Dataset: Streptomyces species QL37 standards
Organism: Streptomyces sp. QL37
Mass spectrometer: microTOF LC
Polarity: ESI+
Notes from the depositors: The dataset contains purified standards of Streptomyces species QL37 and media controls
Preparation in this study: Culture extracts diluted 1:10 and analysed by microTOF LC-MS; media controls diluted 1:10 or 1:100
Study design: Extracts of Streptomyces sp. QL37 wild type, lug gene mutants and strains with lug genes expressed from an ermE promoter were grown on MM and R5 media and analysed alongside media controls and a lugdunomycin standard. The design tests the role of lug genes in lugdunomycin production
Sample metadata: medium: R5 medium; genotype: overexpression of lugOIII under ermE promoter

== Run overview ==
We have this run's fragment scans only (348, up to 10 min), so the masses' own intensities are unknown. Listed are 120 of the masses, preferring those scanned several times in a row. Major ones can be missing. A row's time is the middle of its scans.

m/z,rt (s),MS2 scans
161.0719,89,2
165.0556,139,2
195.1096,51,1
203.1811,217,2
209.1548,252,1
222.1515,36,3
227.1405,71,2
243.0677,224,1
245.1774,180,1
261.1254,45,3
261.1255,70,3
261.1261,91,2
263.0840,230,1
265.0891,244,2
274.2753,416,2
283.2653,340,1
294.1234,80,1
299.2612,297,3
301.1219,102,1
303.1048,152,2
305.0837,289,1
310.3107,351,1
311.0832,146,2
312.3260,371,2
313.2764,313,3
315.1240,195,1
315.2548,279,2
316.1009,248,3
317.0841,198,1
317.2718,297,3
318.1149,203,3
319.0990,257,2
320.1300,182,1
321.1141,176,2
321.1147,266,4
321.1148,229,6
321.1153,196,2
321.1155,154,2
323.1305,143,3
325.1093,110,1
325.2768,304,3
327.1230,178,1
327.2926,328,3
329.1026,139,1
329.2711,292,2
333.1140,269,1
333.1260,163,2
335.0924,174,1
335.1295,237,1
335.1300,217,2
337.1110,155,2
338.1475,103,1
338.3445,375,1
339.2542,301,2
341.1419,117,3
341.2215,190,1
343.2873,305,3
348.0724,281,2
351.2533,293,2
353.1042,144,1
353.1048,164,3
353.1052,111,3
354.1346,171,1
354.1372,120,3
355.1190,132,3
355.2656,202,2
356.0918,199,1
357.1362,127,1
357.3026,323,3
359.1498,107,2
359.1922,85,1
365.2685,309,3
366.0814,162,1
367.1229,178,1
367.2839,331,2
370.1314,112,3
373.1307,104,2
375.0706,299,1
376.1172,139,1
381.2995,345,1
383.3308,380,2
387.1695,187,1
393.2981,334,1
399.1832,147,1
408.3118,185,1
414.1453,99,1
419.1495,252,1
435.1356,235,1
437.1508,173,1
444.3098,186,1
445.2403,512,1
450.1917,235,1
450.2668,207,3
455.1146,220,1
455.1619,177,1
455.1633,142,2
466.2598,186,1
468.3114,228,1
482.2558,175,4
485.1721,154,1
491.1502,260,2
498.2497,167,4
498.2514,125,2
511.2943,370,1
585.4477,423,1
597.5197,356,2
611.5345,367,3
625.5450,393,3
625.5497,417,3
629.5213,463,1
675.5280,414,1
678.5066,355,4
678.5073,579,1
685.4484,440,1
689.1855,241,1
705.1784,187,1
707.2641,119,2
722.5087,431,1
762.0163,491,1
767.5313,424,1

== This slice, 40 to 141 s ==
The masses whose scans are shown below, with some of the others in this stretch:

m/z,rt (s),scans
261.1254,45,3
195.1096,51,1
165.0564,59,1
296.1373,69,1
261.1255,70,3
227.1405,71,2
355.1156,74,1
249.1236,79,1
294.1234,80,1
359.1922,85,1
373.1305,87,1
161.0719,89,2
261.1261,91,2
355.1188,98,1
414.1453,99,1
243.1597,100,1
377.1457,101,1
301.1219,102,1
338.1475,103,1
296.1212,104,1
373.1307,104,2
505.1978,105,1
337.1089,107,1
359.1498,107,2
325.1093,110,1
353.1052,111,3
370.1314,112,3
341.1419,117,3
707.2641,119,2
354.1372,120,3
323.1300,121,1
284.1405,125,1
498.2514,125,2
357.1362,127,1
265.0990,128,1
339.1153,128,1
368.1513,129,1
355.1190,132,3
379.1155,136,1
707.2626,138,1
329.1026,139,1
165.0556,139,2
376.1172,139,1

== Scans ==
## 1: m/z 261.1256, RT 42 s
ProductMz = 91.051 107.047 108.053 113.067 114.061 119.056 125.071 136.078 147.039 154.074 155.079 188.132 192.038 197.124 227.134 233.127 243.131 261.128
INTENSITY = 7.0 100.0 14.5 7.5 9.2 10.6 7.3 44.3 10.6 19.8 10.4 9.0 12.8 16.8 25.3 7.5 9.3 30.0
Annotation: Tentatively cyclo(tyrosyl-prolyl), O=C1NC(Cc2ccc(O)cc2)C(=O)N2CCCC12 or a related isomer (C14H16N2O3, [M+H]+).

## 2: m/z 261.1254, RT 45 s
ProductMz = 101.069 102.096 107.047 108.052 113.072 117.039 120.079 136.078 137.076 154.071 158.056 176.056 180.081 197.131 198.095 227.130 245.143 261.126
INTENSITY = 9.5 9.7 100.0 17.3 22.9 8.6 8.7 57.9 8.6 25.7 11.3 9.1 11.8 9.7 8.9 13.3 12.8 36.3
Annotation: Tentatively cyclo(tyrosyl-prolyl), O=C1NC(Cc2ccc(O)cc2)C(=O)N2CCCC12 or a related isomer (C14H16N2O3, [M+H]+).

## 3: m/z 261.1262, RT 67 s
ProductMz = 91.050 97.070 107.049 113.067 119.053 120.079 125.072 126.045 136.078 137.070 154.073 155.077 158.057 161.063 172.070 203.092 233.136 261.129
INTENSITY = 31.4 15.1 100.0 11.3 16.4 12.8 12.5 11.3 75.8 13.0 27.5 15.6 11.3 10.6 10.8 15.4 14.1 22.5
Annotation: Tentatively cyclo(tyrosyl-prolyl), O=C1NC(Cc2ccc(O)cc2)C(=O)N2CCCC12 or a related isomer (C14H16N2O3, [M+H]+). Likely class: Carboxylic acids and derivatives.
Peaks:
- m/z 91.050 C2H7N2O2+
- m/z 107.049 C7H7O+
- m/z 120.079 C8H10N+
- m/z 125.072 C6H9N2O+
- m/z 137.070 C7H9N2O+

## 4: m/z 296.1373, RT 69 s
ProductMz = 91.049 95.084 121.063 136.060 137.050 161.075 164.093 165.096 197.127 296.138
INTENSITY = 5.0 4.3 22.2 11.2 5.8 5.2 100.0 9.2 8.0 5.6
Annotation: Likely formula C12H17N5O4 ([M+H]+, ion C12H18N5O4+). Likely class: Purine nucleosides.
Peaks:
- m/z 91.049 C2H7N2O2+
- m/z 95.084 C7H11+
- m/z 164.093 C7H10N5+
- m/z 197.127 C10H17N2O2+
- m/z 296.138 C12H18N5O4+ (precursor)

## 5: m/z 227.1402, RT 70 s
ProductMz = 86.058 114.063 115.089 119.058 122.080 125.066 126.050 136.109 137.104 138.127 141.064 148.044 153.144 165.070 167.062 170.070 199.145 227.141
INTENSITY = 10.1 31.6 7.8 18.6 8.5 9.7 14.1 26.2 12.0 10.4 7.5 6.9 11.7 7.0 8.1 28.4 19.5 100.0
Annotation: Tentative composition C11H19N2O3+. A better scan would help confirm this.

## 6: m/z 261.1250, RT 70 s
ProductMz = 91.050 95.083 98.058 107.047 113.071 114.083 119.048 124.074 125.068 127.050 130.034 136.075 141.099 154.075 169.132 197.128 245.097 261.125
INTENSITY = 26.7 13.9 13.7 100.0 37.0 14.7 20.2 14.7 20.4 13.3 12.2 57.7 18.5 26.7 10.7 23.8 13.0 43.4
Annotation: Tentatively cyclo(tyrosyl-prolyl), O=C1NC(Cc2ccc(O)cc2)C(=O)N2CCCC12 or a related isomer (C14H16N2O3, [M+H]+). Likely class: Carboxylic acids and derivatives.
Peaks:
- m/z 91.050 C2H7N2O2+
- m/z 98.058 C5H8NO+
- m/z 107.047 C2H7N2O3+
- m/z 113.071 C5H9N2O+
- m/z 119.048 C8H7O+
- m/z 124.074 C7H10NO+
- m/z 127.050 C5H7N2O2+
- m/z 136.075 C8H10NO+
- m/z 261.125 C14H17N2O3+ (precursor)

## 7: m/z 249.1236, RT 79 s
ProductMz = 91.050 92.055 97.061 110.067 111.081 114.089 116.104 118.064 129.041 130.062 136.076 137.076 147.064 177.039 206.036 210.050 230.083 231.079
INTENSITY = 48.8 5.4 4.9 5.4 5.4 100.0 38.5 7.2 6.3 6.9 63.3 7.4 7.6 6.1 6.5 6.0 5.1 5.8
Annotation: Tentative composition C11H18N2NaO3+. This ion alone may not settle the call. Much of the strong signal is not assigned to this ion.

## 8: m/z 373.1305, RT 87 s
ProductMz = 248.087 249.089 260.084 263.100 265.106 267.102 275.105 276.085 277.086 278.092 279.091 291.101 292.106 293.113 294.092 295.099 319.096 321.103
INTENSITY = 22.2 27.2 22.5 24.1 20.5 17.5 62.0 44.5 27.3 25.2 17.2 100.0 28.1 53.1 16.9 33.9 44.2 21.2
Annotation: Tentative composition C20H21O7+.
Peaks:
- m/z 249.089 C17H13O2+
- m/z 265.106 C14H17O5+
- m/z 267.102 C17H15O3+
- m/z 275.105 C19H15O2+
- m/z 277.086 C18H13O3+
- m/z 291.101 C19H15O3+
- m/z 295.099 C18H15O4+
- m/z 319.096 C20H15O4+

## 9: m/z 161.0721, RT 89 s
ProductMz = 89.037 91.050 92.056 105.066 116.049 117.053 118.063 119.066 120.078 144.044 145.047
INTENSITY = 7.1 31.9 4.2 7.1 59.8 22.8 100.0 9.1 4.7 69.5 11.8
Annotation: Neutral losses: NH3 to 144.044, CH3NO to 116.049.

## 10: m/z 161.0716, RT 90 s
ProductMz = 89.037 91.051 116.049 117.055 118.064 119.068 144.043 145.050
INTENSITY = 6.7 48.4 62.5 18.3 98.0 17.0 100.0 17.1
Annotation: Likely formula C9H8N2O ([M+H]+, ion C9H9N2O+). Likely class: Indoles and derivatives.
Peaks:
- m/z 89.037 C7H5+
- m/z 116.049 C8H6N+
- m/z 118.064 C8H8N+
- m/z 144.043 C9H6NO+
Possible structures for C9H8N2O [M+H]+ (probability):
- 1H-indole-5-carboxamide, NC(=O)c1ccc2[nH]ccc2c1 (0.35)
- 1H-indole-3-carboxamide, NC(=O)c1c[nH]c2ccccc12 (0.14)
- 1H-indole-4-carboxamide, NC(=O)c1cccc2[nH]ccc12 (0.04)
- none of these (0.47)

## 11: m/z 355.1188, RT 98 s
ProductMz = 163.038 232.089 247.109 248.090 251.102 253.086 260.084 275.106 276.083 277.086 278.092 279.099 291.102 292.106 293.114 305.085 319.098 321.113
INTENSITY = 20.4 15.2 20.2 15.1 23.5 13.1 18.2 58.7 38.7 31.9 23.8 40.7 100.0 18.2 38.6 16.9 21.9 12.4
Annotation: Likely formula C20H18O6 ([M+H]+, ion C20H19O6+).
Peaks:
- m/z 163.038 C9H7O3+
- m/z 247.109 C18H15O+
- m/z 253.086 C16H13O3+
- m/z 275.106 C19H15O2+
- m/z 277.086 C18H13O3+
- m/z 279.099 C18H15O3+
- m/z 291.102 C19H15O3+
- m/z 293.114 C19H17O3+
- m/z 319.098 C20H15O4+
Possible structures for C20H18O6 [M+H]+ (probability):
- COc1cccc2c1C(c1ccc3c(c1O)C(=O)CC(C)C3O)OC2=O (0.08)
- Donghaecyclinone C, COc1cccc2c1C(=O)OC2c1c(O)ccc2c1C(=O)CC(C)C2O (0.05)
- COc1cccc2c1C(O)C13C=CC4=C(C(=O)CC(C)(O)C4)C1(O3)C2=O (0.04)
- none of these (0.83)

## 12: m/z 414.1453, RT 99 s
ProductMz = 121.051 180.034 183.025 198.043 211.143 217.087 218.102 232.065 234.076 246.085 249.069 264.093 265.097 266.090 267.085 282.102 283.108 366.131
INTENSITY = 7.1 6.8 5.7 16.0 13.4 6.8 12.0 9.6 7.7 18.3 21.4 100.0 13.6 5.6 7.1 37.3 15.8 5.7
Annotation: Likely formula C16H23N5O6S ([M+H]+, ion C16H24N5O6S+). Likely class: Purine nucleosides.
Peaks:
- m/z 211.143 C11H19N2O2+
- m/z 249.069 C12H13N2O2S+
- m/z 282.102 C11H16N5O2S+

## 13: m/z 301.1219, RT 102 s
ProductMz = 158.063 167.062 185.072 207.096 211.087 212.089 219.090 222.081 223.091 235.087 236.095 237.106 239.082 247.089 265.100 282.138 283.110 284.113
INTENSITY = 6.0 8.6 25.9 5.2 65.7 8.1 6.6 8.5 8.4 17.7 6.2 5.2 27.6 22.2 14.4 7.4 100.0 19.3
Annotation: Tentatively 3,4,5-trihydroxy-1-(9H-pyrido[3,4-b]indol-1-yl)pentan-1-one, O=C(CC(O)C(O)CO)c1nccc2c1[nH]c1ccccc12 (C16H16N2O4, [M+H]+). Likely class: Harmala alkaloids.
Peaks:
- m/z 167.062 C11H7N2+
- m/z 185.072 C11H9N2O+
- m/z 211.087 C13H11N2O+
- m/z 235.087 C15H11N2O+
- m/z 239.082 C14H11N2O2+
- m/z 247.089 C16H11N2O+
- m/z 265.100 C16H13N2O2+
- m/z 283.110 C16H15N2O3+
Possible structures for C16H16N2O4 [M+H]+ (probability):
- 3,4,5-trihydroxy-1-(9H-pyrido[3,4-b]indol-1-yl)pentan-1-one, O=C(CC(O)C(O)CO)c1nccc2c1[nH]c1ccccc12 (0.52)
- none of these (0.48)

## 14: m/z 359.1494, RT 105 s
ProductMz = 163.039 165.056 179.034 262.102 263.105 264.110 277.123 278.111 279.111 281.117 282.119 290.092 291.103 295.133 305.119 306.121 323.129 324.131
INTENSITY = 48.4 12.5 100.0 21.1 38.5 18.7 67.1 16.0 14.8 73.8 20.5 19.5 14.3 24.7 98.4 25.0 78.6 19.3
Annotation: Likely formula C20H22O6 ([M+H]+, ion C20H23O6+).
Peaks:
- m/z 163.039 C9H7O3+
- m/z 165.056 C9H9O3+
- m/z 179.034 C9H7O4+
- m/z 263.105 C18H15O2+
- m/z 277.123 C19H17O2+
- m/z 281.117 C18H17O3+
- m/z 291.103 C19H15O3+
- m/z 295.133 C19H19O3+
- m/z 305.119 C20H17O3+
- m/z 323.129 C20H19O4+
Possible structures for C20H22O6 [M+H]+ (probability):
- COc1cccc2c1C(O)C1(O)C=CC3=C(C(=O)CC(C)(O)C3)C1C2O (0.32)
- COc1cccc2c1C(O)C1(O)C=CC3=C(C(=O)CC(C)C3O)C1C2O (0.13)
- none of these (0.55)

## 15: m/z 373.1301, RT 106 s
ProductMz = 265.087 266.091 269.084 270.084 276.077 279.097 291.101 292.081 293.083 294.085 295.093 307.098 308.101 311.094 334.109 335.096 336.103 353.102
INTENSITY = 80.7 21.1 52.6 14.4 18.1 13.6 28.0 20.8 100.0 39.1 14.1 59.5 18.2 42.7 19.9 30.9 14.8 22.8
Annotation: Tentative composition C20H21O7+.
Peaks:
- m/z 265.087 C17H13O3+
- m/z 269.084 C16H13O4+
- m/z 291.101 C19H15O3+
- m/z 293.083 C18H13O4+
- m/z 307.098 C19H15O4+
- m/z 311.094 C18H15O5+

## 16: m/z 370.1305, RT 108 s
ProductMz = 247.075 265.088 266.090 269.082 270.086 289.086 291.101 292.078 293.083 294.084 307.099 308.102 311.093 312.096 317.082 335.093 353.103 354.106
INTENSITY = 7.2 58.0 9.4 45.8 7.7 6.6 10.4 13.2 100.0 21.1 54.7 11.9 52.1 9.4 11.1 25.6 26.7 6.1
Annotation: Likely formula C20H19NO6 ([M+H]+, ion C20H20NO6+).
Peaks:
- m/z 247.075 C17H11O2+
- m/z 265.088 C17H13O3+
- m/z 269.082 C16H13O4+
- m/z 289.086 C19H13O3+
- m/z 291.101 C19H15O3+
- m/z 292.078 C14H14NO6+
- m/z 293.083 C18H13O4+
- m/z 307.099 C19H15O4+
- m/z 311.093 C18H15O5+
- m/z 317.082 C20H13O4+
- m/z 335.093 C20H15O5+
- m/z 353.103 C20H17O6+

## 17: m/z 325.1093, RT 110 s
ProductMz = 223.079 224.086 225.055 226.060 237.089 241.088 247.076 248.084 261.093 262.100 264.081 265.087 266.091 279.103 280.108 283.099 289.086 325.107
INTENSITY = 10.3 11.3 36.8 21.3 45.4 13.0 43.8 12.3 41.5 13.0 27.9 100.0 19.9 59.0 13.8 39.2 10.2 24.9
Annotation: Likely formula C19H16O5 ([M+H]+, ion C19H17O5+).
Peaks:
- m/z 225.055 C14H9O3+
- m/z 237.089 C16H13O2+
- m/z 241.088 C15H13O3+
- m/z 247.076 C17H11O2+
- m/z 261.093 C18H13O2+
- m/z 265.087 C17H13O3+
- m/z 279.103 C18H15O3+
- m/z 283.099 C17H15O4+
- m/z 289.086 C19H13O3+
- m/z 325.107 C19H17O5+ (precursor)

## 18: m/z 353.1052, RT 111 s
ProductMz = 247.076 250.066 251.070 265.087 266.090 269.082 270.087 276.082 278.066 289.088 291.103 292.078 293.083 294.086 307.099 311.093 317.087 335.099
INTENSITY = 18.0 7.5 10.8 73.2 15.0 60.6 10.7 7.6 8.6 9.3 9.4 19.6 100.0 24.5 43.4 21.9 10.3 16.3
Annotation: Appears at about the same time as scan 16, and together they fit one molecule, C20H19NO6, as [M+H]+ there and [M+H-NH3]+ here. From this scan alone: Tentatively COc1cccc2c1C(=O)c1c(O)cc3c(c1C2=O)C(=O)CC(C)(O)C3 or a related isomer (C20H16O6, [M+H]+).
Peaks:
- m/z 247.076 C17H11O2+
- m/z 251.070 C16H11O3+
- m/z 265.087 C17H13O3+
- m/z 269.082 C16H13O4+
- m/z 289.088 C19H13O3+
- m/z 291.103 C19H15O3+
- m/z 293.083 C18H13O4+
- m/z 307.099 C19H15O4+
- m/z 311.093 C18H15O5+
Possible structures for C20H16O6 [M+H]+ (probability):
- COc1cccc2c1C(=O)c1c(O)cc3c(c1C2=O)C(=O)CC(C)(O)C3 (0.10)
- none of these (0.90)

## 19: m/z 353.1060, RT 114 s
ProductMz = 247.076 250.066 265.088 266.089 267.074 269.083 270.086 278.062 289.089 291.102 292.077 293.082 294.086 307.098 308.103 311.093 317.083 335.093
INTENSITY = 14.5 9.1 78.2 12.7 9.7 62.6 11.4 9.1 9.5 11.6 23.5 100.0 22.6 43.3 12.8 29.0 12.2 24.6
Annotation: Comes out with scan 16, and the two masses fit one molecule, C20H19NO6, as [M+H]+ there and [M+H-NH3]+ here. From this scan alone: Tentatively COc1cccc2c1C(=O)c1c(O)cc3c(c1C2=O)C(=O)CC(C)(O)C3 or a related isomer (C20H16O6, [M+H]+).
Peaks:
- m/z 247.076 C17H11O2+
- m/z 265.088 C17H13O3+
- m/z 269.083 C16H13O4+
- m/z 289.089 C19H13O3+
- m/z 291.102 C19H15O3+
- m/z 293.082 C18H13O4+
- m/z 307.098 C19H15O4+
- m/z 311.093 C18H15O5+
- m/z 317.083 C20H13O4+
- m/z 335.093 C20H15O5+
Possible structures for C20H16O6 [M+H]+ (probability):
- COc1cccc2c1C(=O)c1c(O)cc3c(c1C2=O)C(=O)CC(C)(O)C3 (0.10)
- none of these (0.90)

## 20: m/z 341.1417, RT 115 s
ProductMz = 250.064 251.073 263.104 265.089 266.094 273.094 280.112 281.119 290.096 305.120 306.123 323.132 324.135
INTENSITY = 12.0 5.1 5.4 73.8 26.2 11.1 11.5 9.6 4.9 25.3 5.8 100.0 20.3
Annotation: The ion is C20H21O5+.
Peaks:
- m/z 251.073 C16H11O3+
- m/z 263.104 C18H15O2+
- m/z 265.089 C17H13O3+
- m/z 273.094 C19H13O2+
- m/z 281.119 C18H17O3+
- m/z 305.120 C20H17O3+
- m/z 323.132 C20H19O4+

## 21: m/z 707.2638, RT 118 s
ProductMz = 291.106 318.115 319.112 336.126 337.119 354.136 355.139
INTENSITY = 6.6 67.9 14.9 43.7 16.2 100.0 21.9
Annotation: Tentative composition C40H39N2O10+.

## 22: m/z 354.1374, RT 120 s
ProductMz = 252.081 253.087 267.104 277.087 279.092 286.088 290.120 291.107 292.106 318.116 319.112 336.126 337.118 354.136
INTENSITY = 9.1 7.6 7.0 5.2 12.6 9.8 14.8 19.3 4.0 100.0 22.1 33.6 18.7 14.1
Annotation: Tentative formulas, best first: C19H21N3O2P+ 0.82. Top candidate: [M+H]+ of C19H20N3O2P. Neutral losses: H2O to 336.126, 2 H2O to 318.116.

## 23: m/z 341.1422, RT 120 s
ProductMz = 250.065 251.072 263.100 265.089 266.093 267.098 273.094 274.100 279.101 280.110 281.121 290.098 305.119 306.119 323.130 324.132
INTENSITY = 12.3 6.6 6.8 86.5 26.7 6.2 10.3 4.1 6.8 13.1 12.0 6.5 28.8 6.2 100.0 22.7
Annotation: Likely formula C20H20O5 ([M+H]+, ion C20H21O5+).
Peaks:
- m/z 251.072 C16H11O3+
- m/z 265.089 C17H13O3+
- m/z 279.101 C18H15O3+
- m/z 305.119 C20H17O3+
- m/z 323.130 C20H19O4+
Possible structures for C20H20O5 [M+H]+ (probability):
- Hydranthomycin, COc1cccc2c1C(O)c1ccc3c(c1C2O)C(=O)CC(C)(O)C3 (0.27)
- Rubiginone L, COc1cccc2c1C(=O)c1ccc3c(c1C2O)C(O)CC(C)C3O (0.04)
- COc1cccc2c1Cc1c(O)cc3c(c1C2=O)C(O)CC(C)(O)C3 (0.04)
- none of these (0.65)

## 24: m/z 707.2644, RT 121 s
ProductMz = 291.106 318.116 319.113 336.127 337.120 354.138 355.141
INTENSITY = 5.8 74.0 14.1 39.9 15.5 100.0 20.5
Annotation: Tentative composition C40H39N2O10+.
Peaks:
- m/z 318.116 C13H20NO8+
- m/z 336.127 C13H22NO9+

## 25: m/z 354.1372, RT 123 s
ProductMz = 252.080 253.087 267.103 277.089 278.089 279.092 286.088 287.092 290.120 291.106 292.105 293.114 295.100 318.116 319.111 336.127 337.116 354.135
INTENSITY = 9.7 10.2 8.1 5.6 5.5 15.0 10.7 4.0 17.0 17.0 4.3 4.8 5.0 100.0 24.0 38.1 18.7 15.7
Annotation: Neutral losses: H2O to 336.127, 2 H2O to 318.116, CH2O2 + H2O to 290.120.

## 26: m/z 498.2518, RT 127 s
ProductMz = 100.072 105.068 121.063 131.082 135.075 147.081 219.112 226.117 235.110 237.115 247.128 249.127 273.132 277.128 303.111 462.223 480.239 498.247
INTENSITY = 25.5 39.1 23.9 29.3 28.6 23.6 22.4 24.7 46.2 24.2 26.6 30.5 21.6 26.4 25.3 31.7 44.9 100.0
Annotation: Tentative composition C28H36NO7+.
Peaks:
- m/z 121.063 C8H9O+
- m/z 147.081 C10H11O+
- m/z 235.110 C17H15O+
- m/z 249.127 C18H17O+
- m/z 273.132 C13H21O6+
- m/z 277.128 C12H21O7+
- m/z 462.223 C28H32NO5+
- m/z 480.239 C28H34NO6+
- m/z 498.247 C28H36NO7+ (precursor)

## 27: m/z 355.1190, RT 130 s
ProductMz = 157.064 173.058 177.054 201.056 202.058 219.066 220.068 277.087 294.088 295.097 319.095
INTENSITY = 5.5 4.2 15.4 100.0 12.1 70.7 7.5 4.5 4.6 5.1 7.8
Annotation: Likely formula C20H18O6 ([M+H]+, ion C20H19O6+).
Peaks:
- m/z 157.064 C11H9O+
- m/z 173.058 C11H9O2+
- m/z 177.054 C10H9O3+
- m/z 201.056 C12H9O3+
- m/z 219.066 C12H11O4+
- m/z 277.087 C18H13O3+
- m/z 295.097 C18H15O4+
- m/z 319.095 C20H15O4+

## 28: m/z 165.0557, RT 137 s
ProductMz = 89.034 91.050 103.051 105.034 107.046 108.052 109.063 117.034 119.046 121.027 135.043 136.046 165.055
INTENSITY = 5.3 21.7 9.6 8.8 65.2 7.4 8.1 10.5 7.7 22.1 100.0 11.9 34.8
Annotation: The ion is C9H9O3+.
Peaks:
- m/z 105.034 C7H5O+
- m/z 109.063 C7H9O+
- m/z 117.034 C8H5O+
- m/z 121.027 C7H5O2+
- m/z 135.043 C8H7O2+
- m/z 165.055 C9H9O3+ (precursor)

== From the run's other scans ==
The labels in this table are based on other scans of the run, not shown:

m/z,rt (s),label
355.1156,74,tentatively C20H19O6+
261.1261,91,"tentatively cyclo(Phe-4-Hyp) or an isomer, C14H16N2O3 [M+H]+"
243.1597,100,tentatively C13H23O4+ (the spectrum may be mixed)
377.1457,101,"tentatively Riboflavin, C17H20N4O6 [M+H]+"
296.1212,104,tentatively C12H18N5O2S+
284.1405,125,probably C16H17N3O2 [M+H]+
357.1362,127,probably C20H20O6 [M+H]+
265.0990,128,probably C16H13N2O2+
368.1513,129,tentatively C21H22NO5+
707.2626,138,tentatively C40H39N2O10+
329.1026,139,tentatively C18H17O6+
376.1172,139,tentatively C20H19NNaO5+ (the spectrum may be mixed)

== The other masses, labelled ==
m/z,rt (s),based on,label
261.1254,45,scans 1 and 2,"tentatively cyclo(tyrosyl-prolyl) or an isomer, C14H16N2O3 [M+H]+"
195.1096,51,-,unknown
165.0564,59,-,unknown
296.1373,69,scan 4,probably C12H17N5O4 [M+H]+
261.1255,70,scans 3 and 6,"tentatively cyclo(tyrosyl-prolyl) or an isomer, C14H16N2O3 [M+H]+"
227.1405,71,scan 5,tentatively C11H19N2O3+
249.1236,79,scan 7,tentatively C11H18N2NaO3+ (the spectrum may be mixed)
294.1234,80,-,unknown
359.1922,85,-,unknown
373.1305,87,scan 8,tentatively C20H21O7+
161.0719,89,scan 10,probably C9H8N2O [M+H]+
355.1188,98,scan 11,probably C20H18O6 [M+H]+
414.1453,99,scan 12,probably C16H23N5O6S [M+H]+
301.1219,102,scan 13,"tentatively 3,4,5-trihydroxy-1-(9H-pyrido[3,4-b]indol-1-yl)pentan-1-one, C16H16N2O4 [M+H]+"
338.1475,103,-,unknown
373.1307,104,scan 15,tentatively C20H21O7+
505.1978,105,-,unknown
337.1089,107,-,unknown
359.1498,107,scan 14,probably C20H22O6 [M+H]+
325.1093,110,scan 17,probably C19H16O5 [M+H]+
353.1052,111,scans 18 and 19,"tentatively COc1cccc2c1C(=O)c1c(O)cc3c(c1C2=O)C(=O)CC(C)(O)C3 or an isomer, C20H16O6 [M+H]+"
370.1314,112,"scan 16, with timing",probably [M+NH4]+ of the molecule that gives 353.1052 (C20H16O6)
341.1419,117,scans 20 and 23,probably C20H20O5 [M+H]+
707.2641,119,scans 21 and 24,tentatively C40H39N2O10+
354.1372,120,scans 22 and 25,unknown
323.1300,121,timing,probably [M+H-H2O]+ of the molecule that gives 341.1419 (C20H20O5)
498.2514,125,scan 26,tentatively C28H36NO7+
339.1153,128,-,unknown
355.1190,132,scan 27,probably C20H18O6 [M+H]+
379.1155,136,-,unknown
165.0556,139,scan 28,C9H9O3+

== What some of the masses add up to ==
- At 111 s, 2 masses probably come from one molecule, tentatively COc1cccc2c1C(=O)c1c(O)cc3c(c1C2=O)C(=O)CC(C)(O)C3 or an isomer (C20H16O6): 353.1052 [M+H]+ and 370.1314 [M+NH4]+.
- At 117 s, 2 masses probably come from one molecule, C20H20O5: 341.1419 [M+H]+ and 323.1300 [M+H-H2O]+.